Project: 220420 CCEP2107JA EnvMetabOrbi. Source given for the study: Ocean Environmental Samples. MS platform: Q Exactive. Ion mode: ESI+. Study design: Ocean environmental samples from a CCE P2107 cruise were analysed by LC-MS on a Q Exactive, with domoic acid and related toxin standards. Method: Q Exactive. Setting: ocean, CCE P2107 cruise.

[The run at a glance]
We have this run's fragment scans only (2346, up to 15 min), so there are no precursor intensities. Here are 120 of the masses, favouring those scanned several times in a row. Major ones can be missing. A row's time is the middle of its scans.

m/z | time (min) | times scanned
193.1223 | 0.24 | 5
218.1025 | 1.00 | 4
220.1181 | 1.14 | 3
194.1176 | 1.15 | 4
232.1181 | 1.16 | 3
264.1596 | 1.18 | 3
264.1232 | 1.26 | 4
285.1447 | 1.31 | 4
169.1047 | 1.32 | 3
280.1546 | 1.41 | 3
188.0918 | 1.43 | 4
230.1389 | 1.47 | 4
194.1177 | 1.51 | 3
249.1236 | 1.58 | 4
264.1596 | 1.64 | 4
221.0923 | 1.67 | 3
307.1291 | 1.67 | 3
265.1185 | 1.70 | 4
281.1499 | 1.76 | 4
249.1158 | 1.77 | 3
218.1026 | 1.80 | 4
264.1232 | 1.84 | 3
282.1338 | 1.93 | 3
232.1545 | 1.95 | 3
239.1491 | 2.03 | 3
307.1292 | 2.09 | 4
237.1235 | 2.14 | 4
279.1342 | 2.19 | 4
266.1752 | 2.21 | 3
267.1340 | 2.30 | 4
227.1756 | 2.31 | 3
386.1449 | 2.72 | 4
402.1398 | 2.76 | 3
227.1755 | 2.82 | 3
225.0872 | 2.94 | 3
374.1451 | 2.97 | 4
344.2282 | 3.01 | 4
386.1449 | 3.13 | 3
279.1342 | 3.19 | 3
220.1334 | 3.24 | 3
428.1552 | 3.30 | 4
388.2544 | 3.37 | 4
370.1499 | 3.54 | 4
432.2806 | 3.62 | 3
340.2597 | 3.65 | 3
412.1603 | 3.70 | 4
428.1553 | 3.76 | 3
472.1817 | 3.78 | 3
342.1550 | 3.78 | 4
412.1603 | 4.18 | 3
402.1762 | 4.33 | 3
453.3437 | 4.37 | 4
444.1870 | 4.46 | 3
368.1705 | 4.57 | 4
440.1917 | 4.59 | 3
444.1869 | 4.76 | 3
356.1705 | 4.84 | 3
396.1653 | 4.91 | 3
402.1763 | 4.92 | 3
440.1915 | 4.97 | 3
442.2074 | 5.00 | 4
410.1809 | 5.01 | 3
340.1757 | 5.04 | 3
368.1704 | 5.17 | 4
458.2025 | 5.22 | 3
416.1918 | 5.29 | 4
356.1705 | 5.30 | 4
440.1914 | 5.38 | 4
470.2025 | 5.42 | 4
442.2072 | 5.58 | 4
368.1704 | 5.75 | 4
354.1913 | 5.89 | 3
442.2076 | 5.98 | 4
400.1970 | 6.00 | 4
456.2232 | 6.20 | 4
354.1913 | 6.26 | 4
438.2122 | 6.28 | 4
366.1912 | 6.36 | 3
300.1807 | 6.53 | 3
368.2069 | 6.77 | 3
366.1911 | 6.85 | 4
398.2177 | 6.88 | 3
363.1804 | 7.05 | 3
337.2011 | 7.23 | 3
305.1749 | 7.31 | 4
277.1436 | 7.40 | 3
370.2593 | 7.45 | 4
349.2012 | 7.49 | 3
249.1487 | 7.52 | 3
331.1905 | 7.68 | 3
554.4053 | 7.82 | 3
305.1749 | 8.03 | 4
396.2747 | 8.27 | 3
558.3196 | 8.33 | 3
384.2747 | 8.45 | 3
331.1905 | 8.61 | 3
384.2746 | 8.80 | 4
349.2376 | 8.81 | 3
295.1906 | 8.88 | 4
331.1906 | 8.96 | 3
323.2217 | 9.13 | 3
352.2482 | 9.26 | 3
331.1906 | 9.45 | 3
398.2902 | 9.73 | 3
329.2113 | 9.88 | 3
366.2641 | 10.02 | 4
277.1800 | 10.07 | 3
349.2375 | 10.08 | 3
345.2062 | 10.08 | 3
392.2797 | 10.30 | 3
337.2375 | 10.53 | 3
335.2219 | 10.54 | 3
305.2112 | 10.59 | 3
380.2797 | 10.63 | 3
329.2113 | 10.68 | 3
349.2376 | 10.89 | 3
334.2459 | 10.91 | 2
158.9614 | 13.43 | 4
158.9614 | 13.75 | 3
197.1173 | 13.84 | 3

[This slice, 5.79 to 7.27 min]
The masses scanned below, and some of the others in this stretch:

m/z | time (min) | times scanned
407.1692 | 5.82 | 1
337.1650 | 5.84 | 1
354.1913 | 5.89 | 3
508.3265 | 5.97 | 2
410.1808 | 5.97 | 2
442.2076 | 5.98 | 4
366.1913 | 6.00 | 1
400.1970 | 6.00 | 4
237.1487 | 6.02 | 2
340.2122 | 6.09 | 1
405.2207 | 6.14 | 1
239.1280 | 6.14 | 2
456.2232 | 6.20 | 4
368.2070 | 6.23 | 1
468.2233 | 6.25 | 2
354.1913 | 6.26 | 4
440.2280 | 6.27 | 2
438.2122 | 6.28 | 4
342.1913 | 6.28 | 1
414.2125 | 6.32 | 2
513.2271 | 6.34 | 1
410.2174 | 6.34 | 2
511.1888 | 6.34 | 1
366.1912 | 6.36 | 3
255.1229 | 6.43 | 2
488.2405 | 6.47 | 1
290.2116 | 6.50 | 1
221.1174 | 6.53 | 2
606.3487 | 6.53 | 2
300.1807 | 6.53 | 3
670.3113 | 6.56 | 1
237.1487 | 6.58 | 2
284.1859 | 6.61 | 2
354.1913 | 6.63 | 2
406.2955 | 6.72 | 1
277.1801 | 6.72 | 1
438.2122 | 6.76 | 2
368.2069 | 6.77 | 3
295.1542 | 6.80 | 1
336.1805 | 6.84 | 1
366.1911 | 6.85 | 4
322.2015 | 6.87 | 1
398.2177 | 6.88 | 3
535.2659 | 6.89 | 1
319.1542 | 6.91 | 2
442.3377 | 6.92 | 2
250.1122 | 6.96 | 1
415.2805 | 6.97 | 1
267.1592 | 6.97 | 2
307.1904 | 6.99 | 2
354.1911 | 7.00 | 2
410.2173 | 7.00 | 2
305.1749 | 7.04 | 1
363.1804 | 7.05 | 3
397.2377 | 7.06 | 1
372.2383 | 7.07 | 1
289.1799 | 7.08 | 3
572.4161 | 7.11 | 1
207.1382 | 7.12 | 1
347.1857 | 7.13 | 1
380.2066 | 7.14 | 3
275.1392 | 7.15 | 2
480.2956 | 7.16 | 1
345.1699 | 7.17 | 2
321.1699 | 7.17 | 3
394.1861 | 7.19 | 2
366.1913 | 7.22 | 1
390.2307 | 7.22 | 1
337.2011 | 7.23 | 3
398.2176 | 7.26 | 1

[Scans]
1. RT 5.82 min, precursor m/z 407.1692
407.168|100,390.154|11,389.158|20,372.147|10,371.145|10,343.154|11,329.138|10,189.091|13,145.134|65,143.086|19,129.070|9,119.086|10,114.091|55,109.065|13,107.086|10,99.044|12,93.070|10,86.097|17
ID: Reads as metal adduct ion. Confidence 0.52.

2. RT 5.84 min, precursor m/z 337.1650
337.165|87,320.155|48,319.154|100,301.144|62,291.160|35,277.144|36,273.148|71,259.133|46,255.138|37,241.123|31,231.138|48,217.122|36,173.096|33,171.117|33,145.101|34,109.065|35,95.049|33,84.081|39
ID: Neutral losses: H2O to 319.154, 2 H2O to 301.144, C2H4O2 to 277.144, CH2O2 + H2O to 273.148. Low-mass fragments fit 171.117 C13H15+, 109.065 C7H9O+, 95.049 C6H7O+, 84.081 C5H10N+. Commonly read as 84.081 (lysine or pipecolate immonium), though other structures fit. No confident formula. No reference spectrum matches.

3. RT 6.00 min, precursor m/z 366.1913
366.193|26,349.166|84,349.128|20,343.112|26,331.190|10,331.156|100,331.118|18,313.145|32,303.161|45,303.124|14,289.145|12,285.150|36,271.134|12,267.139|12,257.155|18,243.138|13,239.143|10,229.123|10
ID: C19H28NO6+; most likely C19H24O6 as [M+NH4]+. No structure assigned.

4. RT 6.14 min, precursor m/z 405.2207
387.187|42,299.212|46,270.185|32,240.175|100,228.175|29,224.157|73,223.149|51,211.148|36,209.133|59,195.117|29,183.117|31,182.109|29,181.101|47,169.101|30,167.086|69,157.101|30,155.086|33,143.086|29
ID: Ranked ion formulas (unconfirmed): C22H33N2O3S+, score 0.72. If right, neutral C22H32N2O3S, [M+H]+. If C22H33N2O3S+: peaks explained: 299.212 C19H27N2O+, 270.185 C18H24NO+, 240.175 C17H22N+, 228.175 C16H22N+, 223.149 C17H19+, 211.148 C16H19+, 183.117 C14H15+, 169.101 C13H13+, 157.101 C12H13+, 155.086 C12H11+, 143.086 C11H11+. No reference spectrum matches.

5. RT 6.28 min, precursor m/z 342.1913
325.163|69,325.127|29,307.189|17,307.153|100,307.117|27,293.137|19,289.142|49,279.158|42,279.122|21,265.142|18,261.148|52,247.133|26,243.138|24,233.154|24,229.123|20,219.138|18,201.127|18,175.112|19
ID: C17H28NO6+; most likely C17H24O6 as [M+NH4]+. No structure assigned.

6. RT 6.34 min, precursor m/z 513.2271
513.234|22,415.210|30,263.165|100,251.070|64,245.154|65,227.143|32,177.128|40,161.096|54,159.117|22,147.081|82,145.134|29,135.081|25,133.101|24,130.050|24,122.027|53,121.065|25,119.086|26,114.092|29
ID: Low-mass fragments fit 159.117 C12H15+, 145.134 C7H17N2O+, 130.050 C5H8NO3+, 121.065 C8H9O+, 119.086 C9H11+, 114.092 C6H12NO+. Ranked ion formulas (unconfirmed): C24H37N2O8S+, score 0.19. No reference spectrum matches.

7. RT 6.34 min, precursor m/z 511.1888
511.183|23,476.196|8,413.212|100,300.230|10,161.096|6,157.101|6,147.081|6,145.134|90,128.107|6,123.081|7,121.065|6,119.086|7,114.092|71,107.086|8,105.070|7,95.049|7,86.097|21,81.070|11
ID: Neutral losses: H3PO4 to 413.212. Low-mass fragments fit 157.101 C12H13+, 145.134 C7H17N2O+, 128.107 C7H14NO+, 123.081 C8H11O+, 121.065 C8H9O+, 119.086 C9H11+, 114.092 C6H12NO+, 107.086 C8H11+, 105.070 C8H9+, 95.049 C6H7O+, 86.097 C5H12N+, 81.070 C6H9+. Commonly read as 86.097 (leucine or isoleucine immonium), though other structures fit. No confident formula. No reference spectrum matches.

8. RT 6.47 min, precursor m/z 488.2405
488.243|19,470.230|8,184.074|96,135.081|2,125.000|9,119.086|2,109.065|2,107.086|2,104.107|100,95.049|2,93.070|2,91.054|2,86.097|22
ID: Ranked ion formulas (unconfirmed): C23H39NO8P+, score 0.83; C28H35NNaO5+, score 0.10. If C23H39NO8P+: fragment formulas: 470.230 C23H37NO7P+, 184.074 C5H15NO4P+, 125.000 C2H6O4P+, 104.107 C5H14NO+, 86.097 C5H12N+. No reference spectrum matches.

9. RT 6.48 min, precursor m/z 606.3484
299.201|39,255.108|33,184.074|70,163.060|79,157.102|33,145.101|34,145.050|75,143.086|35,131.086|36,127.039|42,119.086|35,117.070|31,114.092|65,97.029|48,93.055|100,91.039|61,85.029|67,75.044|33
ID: Low-mass fragments fit 163.060 C6H11O5+, 157.102 C12H13+, 145.050 C6H9O4+, 143.086 C11H11+, 127.039 C6H7O3+, 119.086 C9H11+, 117.070 C9H9+, 114.092 C6H12NO+, 97.029 C5H5O2+, 93.055 C3H9O3+, 91.039 C3H7O3+, 85.029 C4H5O2+, 75.044 C3H7O2+. Commonly read as 163.060 (hexose oxonium), though other structures fit. No confident formula. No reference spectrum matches.

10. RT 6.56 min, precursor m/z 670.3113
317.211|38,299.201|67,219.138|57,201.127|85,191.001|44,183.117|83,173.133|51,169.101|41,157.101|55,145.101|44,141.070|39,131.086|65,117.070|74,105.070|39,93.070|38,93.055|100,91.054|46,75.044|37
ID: Low-mass fragments fit 173.133 C13H17+, 169.101 C13H13+, 157.101 C12H13+, 141.070 C11H9+, 117.070 C9H9+, 105.070 C8H9+, 93.070 C7H9+, 93.055 C3H9O3+, 91.054 C7H7+, 75.044 C3H7O2+. Commonly read as 91.054 (benzyl or tropylium), though other structures fit. No confident formula. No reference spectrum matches.

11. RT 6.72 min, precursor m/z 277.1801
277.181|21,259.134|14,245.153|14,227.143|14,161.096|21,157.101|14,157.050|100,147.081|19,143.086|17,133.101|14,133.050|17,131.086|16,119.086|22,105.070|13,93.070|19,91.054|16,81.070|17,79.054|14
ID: The ion is C17H25O3+. Confidence 0.98.
Peak assignments: 79.054: C6H7+ | 81.070: C6H9+ | 91.054: C7H7+ | 93.070: C7H9+ | 105.070: C8H9+ | 119.086: C9H11+ | 143.086: C11H11+ | 147.081: C10H11O+ | 157.101: C12H13+ | 161.096: C11H13O+ | 227.143: C16H19O+ | 245.153: C16H21O2+ (loss of CH4O) | 277.181: C17H25O3+ (precursor)

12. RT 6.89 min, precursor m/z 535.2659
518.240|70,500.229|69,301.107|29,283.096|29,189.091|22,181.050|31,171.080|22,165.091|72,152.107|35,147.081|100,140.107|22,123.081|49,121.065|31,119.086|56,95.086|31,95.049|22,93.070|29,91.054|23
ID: Best ion formula, uncertain: C27H39N2O9+. Another ion of the same compound would help confirm this. Confidence 0.81.
Peak assignments: 91.054: C7H7+ | 93.070: C7H9+ | 95.049: C6H7O+ | 95.086: C7H11+ | 119.086: C9H11+ | 121.065: C8H9O+ | 123.081: C8H11O+ | 140.107: C8H14NO+ | 147.081: C10H11O+ | 152.107: C9H14NO+ | 165.091: C10H13O2+ | 171.080: C12H11O+ | 181.050: C9H9O4+ | 189.091: C12H13O2+ | 283.096: C17H15O4+ | 301.107: C17H17O5+ | 500.229: C27H34NO8+ (loss of H2O + NH3) | 518.240: C27H36NO9+ (loss of NH3)

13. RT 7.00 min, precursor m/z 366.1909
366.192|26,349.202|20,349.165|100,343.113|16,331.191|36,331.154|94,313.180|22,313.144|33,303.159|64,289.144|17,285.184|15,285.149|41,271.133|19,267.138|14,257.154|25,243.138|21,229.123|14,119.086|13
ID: C19H28NO6+; most likely C19H24O6 as [M+NH4]+. No structure assigned. Confidence 0.98.
Peak assignments: 119.086: C9H11+ | 229.123: C15H17O2+ | 243.138: C16H19O2+ | 257.154: C17H21O2+ | 267.138: C18H19O2+ | 271.133: C17H19O3+ | 285.149: C18H21O3+ | 289.144: C17H21O4+ (loss of C2H7NO2) | 303.159: C18H23O4+ (loss of CH5NO2) | 313.144: C19H21O4+ (loss of 2 H2O + NH3) | 331.154: C19H23O5+ (loss of H2O + NH3) | 349.165: C19H25O6+ (loss of NH3) | 366.192: C19H28NO6+ (precursor)

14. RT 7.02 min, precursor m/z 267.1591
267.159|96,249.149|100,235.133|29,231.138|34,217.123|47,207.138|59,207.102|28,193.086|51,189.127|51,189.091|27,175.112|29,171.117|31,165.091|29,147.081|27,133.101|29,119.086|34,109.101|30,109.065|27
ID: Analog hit: parthenolide | C=C1C(=O)OC2C1CCC(C)=CCCC1(C)OC21 | [M+H]+ | delta +18.0106 | +H2O. Ion formula C15H23O4+. The formula is firmer than the structure.
Peak assignments: 109.065: C7H9O+ | 109.101: C8H13+ | 119.086: C9H11+ | 147.081: C10H11O+ | 165.091: C10H13O2+ | 171.117: C13H15+ | 175.112: C12H15O+ (loss of C3H8O3) | 189.091: C12H13O2+ | 189.127: C13H17O+ (loss of C2H6O3) | 193.086: C11H13O3+ (loss of C4H10O) | 207.102: C12H15O3+ (loss of C3H8O) | 207.138: C13H19O2+ (loss of C2H4O2) | 231.138: C15H19O2+ (loss of 2 H2O) | 249.149: C15H21O3+ (loss of H2O) | 267.159: C15H23O4+ (precursor)

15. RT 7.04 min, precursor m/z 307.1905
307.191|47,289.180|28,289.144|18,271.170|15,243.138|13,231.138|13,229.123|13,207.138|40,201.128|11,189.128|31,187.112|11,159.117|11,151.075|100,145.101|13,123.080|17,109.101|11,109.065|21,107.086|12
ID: The ion is C18H27O4+. Confidence 1.00.
Peak assignments: 107.086: C8H11+ | 109.065: C7H9O+ | 109.101: C8H13+ | 123.080: C8H11O+ | 151.075: C9H11O2+ | 159.117: C12H15+ | 187.112: C13H15O+ | 189.128: C13H17O+ | 201.128: C14H17O+ | 207.138: C13H19O2+ | 229.123: C15H17O2+ | 231.138: C15H19O2+ (loss of C3H8O2) | 243.138: C16H19O2+ | 271.170: C18H23O2+ (loss of 2 H2O) | 289.180: C18H25O3+ (loss of H2O) | 307.191: C18H27O4+ (precursor)

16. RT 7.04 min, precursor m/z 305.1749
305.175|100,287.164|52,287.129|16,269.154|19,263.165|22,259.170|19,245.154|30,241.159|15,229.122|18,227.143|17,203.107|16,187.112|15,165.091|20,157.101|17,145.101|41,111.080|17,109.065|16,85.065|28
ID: The ion is C18H25O4+. Confidence 1.00.
Peak assignments: 85.065: C5H9O+ | 109.065: C7H9O+ | 111.080: C7H11O+ | 157.101: C12H13+ | 165.091: C10H13O2+ | 187.112: C13H15O+ | 203.107: C13H15O2+ | 227.143: C16H19O+ (loss of C2H6O3) | 229.122: C15H17O2+ (loss of C3H8O2) | 241.159: C17H21O+ (loss of CH2O2 + H2O) | 245.154: C16H21O2+ (loss of C2H4O2) | 259.170: C17H23O2+ (loss of CH2O2) | 263.165: C16H23O3+ (loss of C2H2O) | 269.154: C18H21O2+ (loss of 2 H2O) | 287.164: C18H23O3+ (loss of H2O) | 305.175: C18H25O4+ (precursor)

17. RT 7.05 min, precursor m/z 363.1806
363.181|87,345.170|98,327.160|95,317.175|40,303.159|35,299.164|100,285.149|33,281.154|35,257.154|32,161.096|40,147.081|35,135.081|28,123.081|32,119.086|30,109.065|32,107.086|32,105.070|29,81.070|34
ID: The ion is C20H27O6+. Confidence 1.00.
Peak assignments: 81.070: C6H9+ | 105.070: C8H9+ | 107.086: C8H11+ | 109.065: C7H9O+ | 119.086: C9H11+ | 123.081: C8H11O+ | 147.081: C10H11O+ | 161.096: C11H13O+ | 257.154: C17H21O2+ | 281.154: C19H21O2+ | 285.149: C18H21O3+ (loss of C2H6O3) | 299.164: C19H23O3+ (loss of CH2O2 + H2O) | 303.159: C18H23O4+ (loss of C2H4O2) | 317.175: C19H25O4+ (loss of CH2O2) | 327.160: C20H23O4+ (loss of 2 H2O) | 345.170: C20H25O5+ (loss of H2O) | 363.181: C20H27O6+ (precursor)

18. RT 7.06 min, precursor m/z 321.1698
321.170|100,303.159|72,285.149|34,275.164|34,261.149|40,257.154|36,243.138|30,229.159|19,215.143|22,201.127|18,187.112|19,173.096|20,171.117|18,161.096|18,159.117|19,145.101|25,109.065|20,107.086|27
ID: C18H25O5+; most likely C18H24O5 as [M+H]+. No structure assigned. Confidence 0.88.
Peak assignments: 107.086: C8H11+ | 109.065: C7H9O+ | 159.117: C12H15+ | 161.096: C11H13O+ | 171.117: C13H15+ | 173.096: C12H13O+ | 187.112: C13H15O+ | 201.127: C14H17O+ | 215.143: C15H19O+ | 229.159: C16H21O+ (loss of C2H4O4) | 243.138: C16H19O2+ (loss of C2H6O3) | 257.154: C17H21O2+ (loss of CH2O2 + H2O) | 261.149: C16H21O3+ (loss of C2H4O2) | 275.164: C17H23O3+ (loss of CH2O2) | 285.149: C18H21O3+ (loss of 2 H2O) | 303.159: C18H23O4+ (loss of H2O) | 321.170: C18H25O5+ (precursor)

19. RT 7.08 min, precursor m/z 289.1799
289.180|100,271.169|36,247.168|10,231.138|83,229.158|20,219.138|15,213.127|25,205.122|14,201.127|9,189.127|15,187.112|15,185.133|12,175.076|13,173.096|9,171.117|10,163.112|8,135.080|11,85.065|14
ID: The ion is C18H25O3+. Confidence 1.00.
Peak assignments: 85.065: C5H9O+ | 163.112: C11H15O+ | 171.117: C13H15+ | 173.096: C12H13O+ | 175.076: C11H11O2+ | 185.133: C14H17+ | 187.112: C13H15O+ | 189.127: C13H17O+ | 201.127: C14H17O+ (loss of C4H8O2) | 205.122: C13H17O2+ (loss of C5H8O) | 213.127: C15H17O+ (loss of C3H8O2) | 219.138: C14H19O2+ (loss of C4H6O) | 231.138: C15H19O2+ (loss of C3H6O) | 271.169: C18H23O2+ (loss of H2O) | 289.180: C18H25O3+ (precursor)

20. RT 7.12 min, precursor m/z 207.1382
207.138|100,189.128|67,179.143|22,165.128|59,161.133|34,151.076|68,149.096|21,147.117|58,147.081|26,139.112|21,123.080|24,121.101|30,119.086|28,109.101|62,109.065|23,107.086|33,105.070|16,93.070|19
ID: The ion is C13H19O2+. Confidence 1.00.
Peak assignments: 93.070: C7H9+ | 105.070: C8H9+ | 107.086: C8H11+ | 109.065: C7H9O+ (loss of C6H10O) | 109.101: C8H13+ (loss of C5H6O2) | 119.086: C9H11+ (loss of C4H8O2) | 123.080: C8H11O+ (loss of C5H8O) | 139.112: C9H15O+ (loss of C4H4O) | 147.081: C10H11O+ (loss of C3H8O) | 147.117: C11H15+ (loss of C2H4O2) | 149.096: C10H13O+ (loss of C3H6O) | 151.076: C9H11O2+ (loss of C4H8) | 161.133: C12H17+ (loss of CH2O2) | 165.128: C11H17O+ (loss of C2H2O) | 179.143: C12H19O+ (loss of CO) | 189.128: C13H17O+ (loss of H2O) | 207.138: C13H19O2+ (precursor)

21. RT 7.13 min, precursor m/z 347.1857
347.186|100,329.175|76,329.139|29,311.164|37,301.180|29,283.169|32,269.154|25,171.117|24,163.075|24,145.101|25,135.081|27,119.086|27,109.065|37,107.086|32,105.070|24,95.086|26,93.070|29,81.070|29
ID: The ion is C20H27O5+. Confidence 0.99.
Peak assignments: 81.070: C6H9+ | 93.070: C7H9+ | 95.086: C7H11+ | 105.070: C8H9+ | 107.086: C8H11+ | 109.065: C7H9O+ | 119.086: C9H11+ | 163.075: C10H11O2+ | 171.117: C13H15+ | 269.154: C18H21O2+ (loss of C2H6O3) | 283.169: C19H23O2+ (loss of CH2O2 + H2O) | 301.180: C19H25O3+ (loss of CH2O2) | 311.164: C20H23O3+ (loss of 2 H2O) | 329.175: C20H25O4+ (loss of H2O) | 347.186: C20H27O5+ (precursor)

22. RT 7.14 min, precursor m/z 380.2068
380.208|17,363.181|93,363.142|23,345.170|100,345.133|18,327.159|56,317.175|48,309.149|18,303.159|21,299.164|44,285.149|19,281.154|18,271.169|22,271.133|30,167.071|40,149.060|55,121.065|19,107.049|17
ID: C20H30NO6+; most likely C20H26O6 as [M+NH4]+. No structure assigned. Confidence 0.94.
Peak assignments: 107.049: C7H7O+ | 121.065: C8H9O+ | 149.060: C9H9O2+ | 167.071: C9H11O3+ | 271.133: C17H19O3+ | 271.169: C18H23O2+ | 281.154: C19H21O2+ | 285.149: C18H21O3+ | 299.164: C19H23O3+ | 303.159: C18H23O4+ (loss of C2H7NO2) | 309.149: C20H21O3+ | 317.175: C19H25O4+ (loss of CH5NO2) | 327.159: C20H23O4+ (loss of 2 H2O + NH3) | 345.170: C20H25O5+ (loss of H2O + NH3) | 363.181: C20H27O6+ (loss of NH3) | 380.208: C20H30NO6+ (precursor)

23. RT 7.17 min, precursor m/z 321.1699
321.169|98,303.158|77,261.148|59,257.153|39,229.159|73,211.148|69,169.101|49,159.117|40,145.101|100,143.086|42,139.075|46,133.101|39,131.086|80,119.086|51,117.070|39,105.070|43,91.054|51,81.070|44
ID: The ion is C18H25O5+. Confidence 0.99.
Peak assignments: 81.070: C6H9+ | 91.054: C7H7+ | 105.070: C8H9+ | 117.070: C9H9+ | 119.086: C9H11+ | 139.075: C8H11O2+ | 143.086: C11H11+ | 159.117: C12H15+ | 169.101: C13H13+ | 211.148: C16H19+ | 229.159: C16H21O+ (loss of C2H4O4) | 257.153: C17H21O2+ (loss of CH2O2 + H2O) | 261.148: C16H21O3+ (loss of C2H4O2) | 321.169: C18H25O5+ (precursor)

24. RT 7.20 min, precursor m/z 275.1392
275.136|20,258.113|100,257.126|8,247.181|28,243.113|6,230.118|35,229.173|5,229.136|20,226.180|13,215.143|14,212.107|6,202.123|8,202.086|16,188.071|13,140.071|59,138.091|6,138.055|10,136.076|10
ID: The ion is C15H19N2O3+. Confidence 0.98.
Peak assignments: 136.076: C8H10NO+ | 138.055: C7H8NO2+ | 138.091: C8H12NO+ | 140.071: C7H10NO2+ | 188.071: C11H10NO2+ (loss of C4H9NO) | 202.086: C12H12NO2+ (loss of C3H7NO) | 202.123: C13H16NO+ (loss of C2H3NO2) | 212.107: C14H14NO+ (loss of CH5NO2) | 230.118: C14H16NO2+ (loss of CH3NO) | 243.113: C14H15N2O2+ (loss of CH4O) | 258.113: C15H16NO3+ (loss of NH3)

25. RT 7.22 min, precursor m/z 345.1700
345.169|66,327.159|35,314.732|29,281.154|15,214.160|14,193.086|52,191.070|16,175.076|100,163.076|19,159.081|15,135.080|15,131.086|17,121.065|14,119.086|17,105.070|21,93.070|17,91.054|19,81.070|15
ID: The ion is C20H25O5+. Confidence 1.00.
Peak assignments: 81.070: C6H9+ | 91.054: C7H7+ | 93.070: C7H9+ | 105.070: C8H9+ | 119.086: C9H11+ | 121.065: C8H9O+ | 159.081: C11H11O+ | 163.076: C10H11O2+ | 175.076: C11H11O2+ | 191.070: C11H11O3+ | 193.086: C11H13O3+ | 281.154: C19H21O2+ (loss of CH2O2 + H2O) | 327.159: C20H23O4+ (loss of H2O) | 345.169: C20H25O5+ (precursor)

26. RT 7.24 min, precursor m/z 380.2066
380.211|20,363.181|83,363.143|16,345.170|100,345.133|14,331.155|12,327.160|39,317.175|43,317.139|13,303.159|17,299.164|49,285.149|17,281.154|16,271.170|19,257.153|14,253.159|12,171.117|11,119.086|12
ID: C20H30NO6+; most likely C20H26O6 as [M+NH4]+. No structure assigned. Confidence 0.98.
Peak assignments: 119.086: C9H11+ | 171.117: C13H15+ | 253.159: C18H21O+ | 257.153: C17H21O2+ | 271.170: C18H23O2+ | 281.154: C19H21O2+ | 285.149: C18H21O3+ | 299.164: C19H23O3+ | 303.159: C18H23O4+ (loss of C2H7NO2) | 317.139: C18H21O5+ | 317.175: C19H25O4+ (loss of CH5NO2) | 327.160: C20H23O4+ (loss of 2 H2O + NH3) | 331.155: C19H23O5+ | 345.170: C20H25O5+ (loss of H2O + NH3) | 363.181: C20H27O6+ (loss of NH3) | 380.211: C20H30NO6+ (precursor)

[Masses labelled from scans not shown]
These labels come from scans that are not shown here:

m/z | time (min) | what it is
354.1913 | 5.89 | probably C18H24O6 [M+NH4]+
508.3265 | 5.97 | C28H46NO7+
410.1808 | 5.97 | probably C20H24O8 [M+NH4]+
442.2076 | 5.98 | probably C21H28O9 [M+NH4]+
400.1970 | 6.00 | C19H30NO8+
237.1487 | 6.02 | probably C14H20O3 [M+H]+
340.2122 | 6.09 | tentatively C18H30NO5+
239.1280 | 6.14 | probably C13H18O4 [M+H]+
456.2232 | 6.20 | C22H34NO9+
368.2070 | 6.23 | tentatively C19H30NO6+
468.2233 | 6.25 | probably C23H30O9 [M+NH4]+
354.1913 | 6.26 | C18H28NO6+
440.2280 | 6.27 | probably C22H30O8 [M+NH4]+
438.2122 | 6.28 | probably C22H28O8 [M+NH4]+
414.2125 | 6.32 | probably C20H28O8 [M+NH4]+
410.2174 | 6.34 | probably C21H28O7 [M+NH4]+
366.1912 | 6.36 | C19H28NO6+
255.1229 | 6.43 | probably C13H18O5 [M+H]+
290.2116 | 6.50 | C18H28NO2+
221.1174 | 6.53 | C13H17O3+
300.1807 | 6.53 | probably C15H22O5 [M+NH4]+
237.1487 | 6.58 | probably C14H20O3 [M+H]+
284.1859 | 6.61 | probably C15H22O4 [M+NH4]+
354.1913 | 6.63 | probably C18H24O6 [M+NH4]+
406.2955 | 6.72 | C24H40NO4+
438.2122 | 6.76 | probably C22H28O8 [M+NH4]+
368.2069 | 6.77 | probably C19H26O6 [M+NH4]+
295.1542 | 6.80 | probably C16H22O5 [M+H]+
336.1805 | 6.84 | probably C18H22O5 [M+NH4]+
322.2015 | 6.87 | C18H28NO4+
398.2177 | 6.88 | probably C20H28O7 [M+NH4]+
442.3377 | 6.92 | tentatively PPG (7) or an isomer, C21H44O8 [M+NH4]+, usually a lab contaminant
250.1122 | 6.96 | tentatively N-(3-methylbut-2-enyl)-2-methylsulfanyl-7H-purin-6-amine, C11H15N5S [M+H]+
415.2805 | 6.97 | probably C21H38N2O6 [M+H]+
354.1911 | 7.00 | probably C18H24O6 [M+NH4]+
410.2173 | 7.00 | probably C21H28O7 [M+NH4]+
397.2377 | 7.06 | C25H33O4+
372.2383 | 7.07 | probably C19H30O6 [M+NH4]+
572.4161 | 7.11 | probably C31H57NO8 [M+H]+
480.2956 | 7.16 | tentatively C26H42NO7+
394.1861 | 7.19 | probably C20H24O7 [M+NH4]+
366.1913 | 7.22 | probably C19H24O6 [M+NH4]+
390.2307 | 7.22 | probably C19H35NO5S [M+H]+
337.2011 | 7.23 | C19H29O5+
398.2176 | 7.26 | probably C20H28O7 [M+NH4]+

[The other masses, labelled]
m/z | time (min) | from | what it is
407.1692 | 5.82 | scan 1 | probably a metal adduct ion
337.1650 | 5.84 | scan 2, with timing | probably [M+H]+ of the molecule that gives 354.1913 (C18H24O6)
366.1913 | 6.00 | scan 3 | probably C19H24O6 [M+NH4]+
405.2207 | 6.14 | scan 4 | unknown
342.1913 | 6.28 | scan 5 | probably C17H24O6 [M+NH4]+
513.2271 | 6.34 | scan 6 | unknown
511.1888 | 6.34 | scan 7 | unknown
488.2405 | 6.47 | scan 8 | unknown
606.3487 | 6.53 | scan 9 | unknown
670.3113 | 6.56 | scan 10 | unknown
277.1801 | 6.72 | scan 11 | C17H25O3+
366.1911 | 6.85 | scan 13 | probably C19H24O6 [M+NH4]+
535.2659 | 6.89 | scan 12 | tentatively C27H39N2O9+
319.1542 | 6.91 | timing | probably [M+H]+ of the molecule that gives 336.1805 (C18H22O5)
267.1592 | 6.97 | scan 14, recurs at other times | C15H23O4+ (perhaps background, or a peak's tail)
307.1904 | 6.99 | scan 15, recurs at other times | C18H27O4+ (perhaps background, or a peak's tail)
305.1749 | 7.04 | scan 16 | C18H25O4+
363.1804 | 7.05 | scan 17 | C20H27O6+
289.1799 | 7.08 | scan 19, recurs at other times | C18H25O3+ (perhaps background, or a peak's tail)
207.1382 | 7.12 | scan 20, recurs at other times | C13H19O2+ (perhaps background, or a peak's tail)
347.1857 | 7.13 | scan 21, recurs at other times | C20H27O5+ (perhaps background, or a peak's tail)
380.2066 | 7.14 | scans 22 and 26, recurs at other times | probably C20H26O6 [M+NH4]+ (perhaps background, or a peak's tail)
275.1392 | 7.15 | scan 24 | C15H19N2O3+
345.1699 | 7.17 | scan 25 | C20H25O5+
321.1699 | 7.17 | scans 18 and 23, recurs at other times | probably C18H24O5 [M+H]+ (perhaps background, or a peak's tail)

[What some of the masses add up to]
- At 5.89 min, 2 masses probably come from one molecule, C18H24O6: 354.1913 [M+NH4]+ and 337.1650 [M+H]+.
- At 6.84 min, 2 masses probably come from one molecule, C18H22O5: 336.1805 [M+NH4]+ and 319.1542 [M+H]+.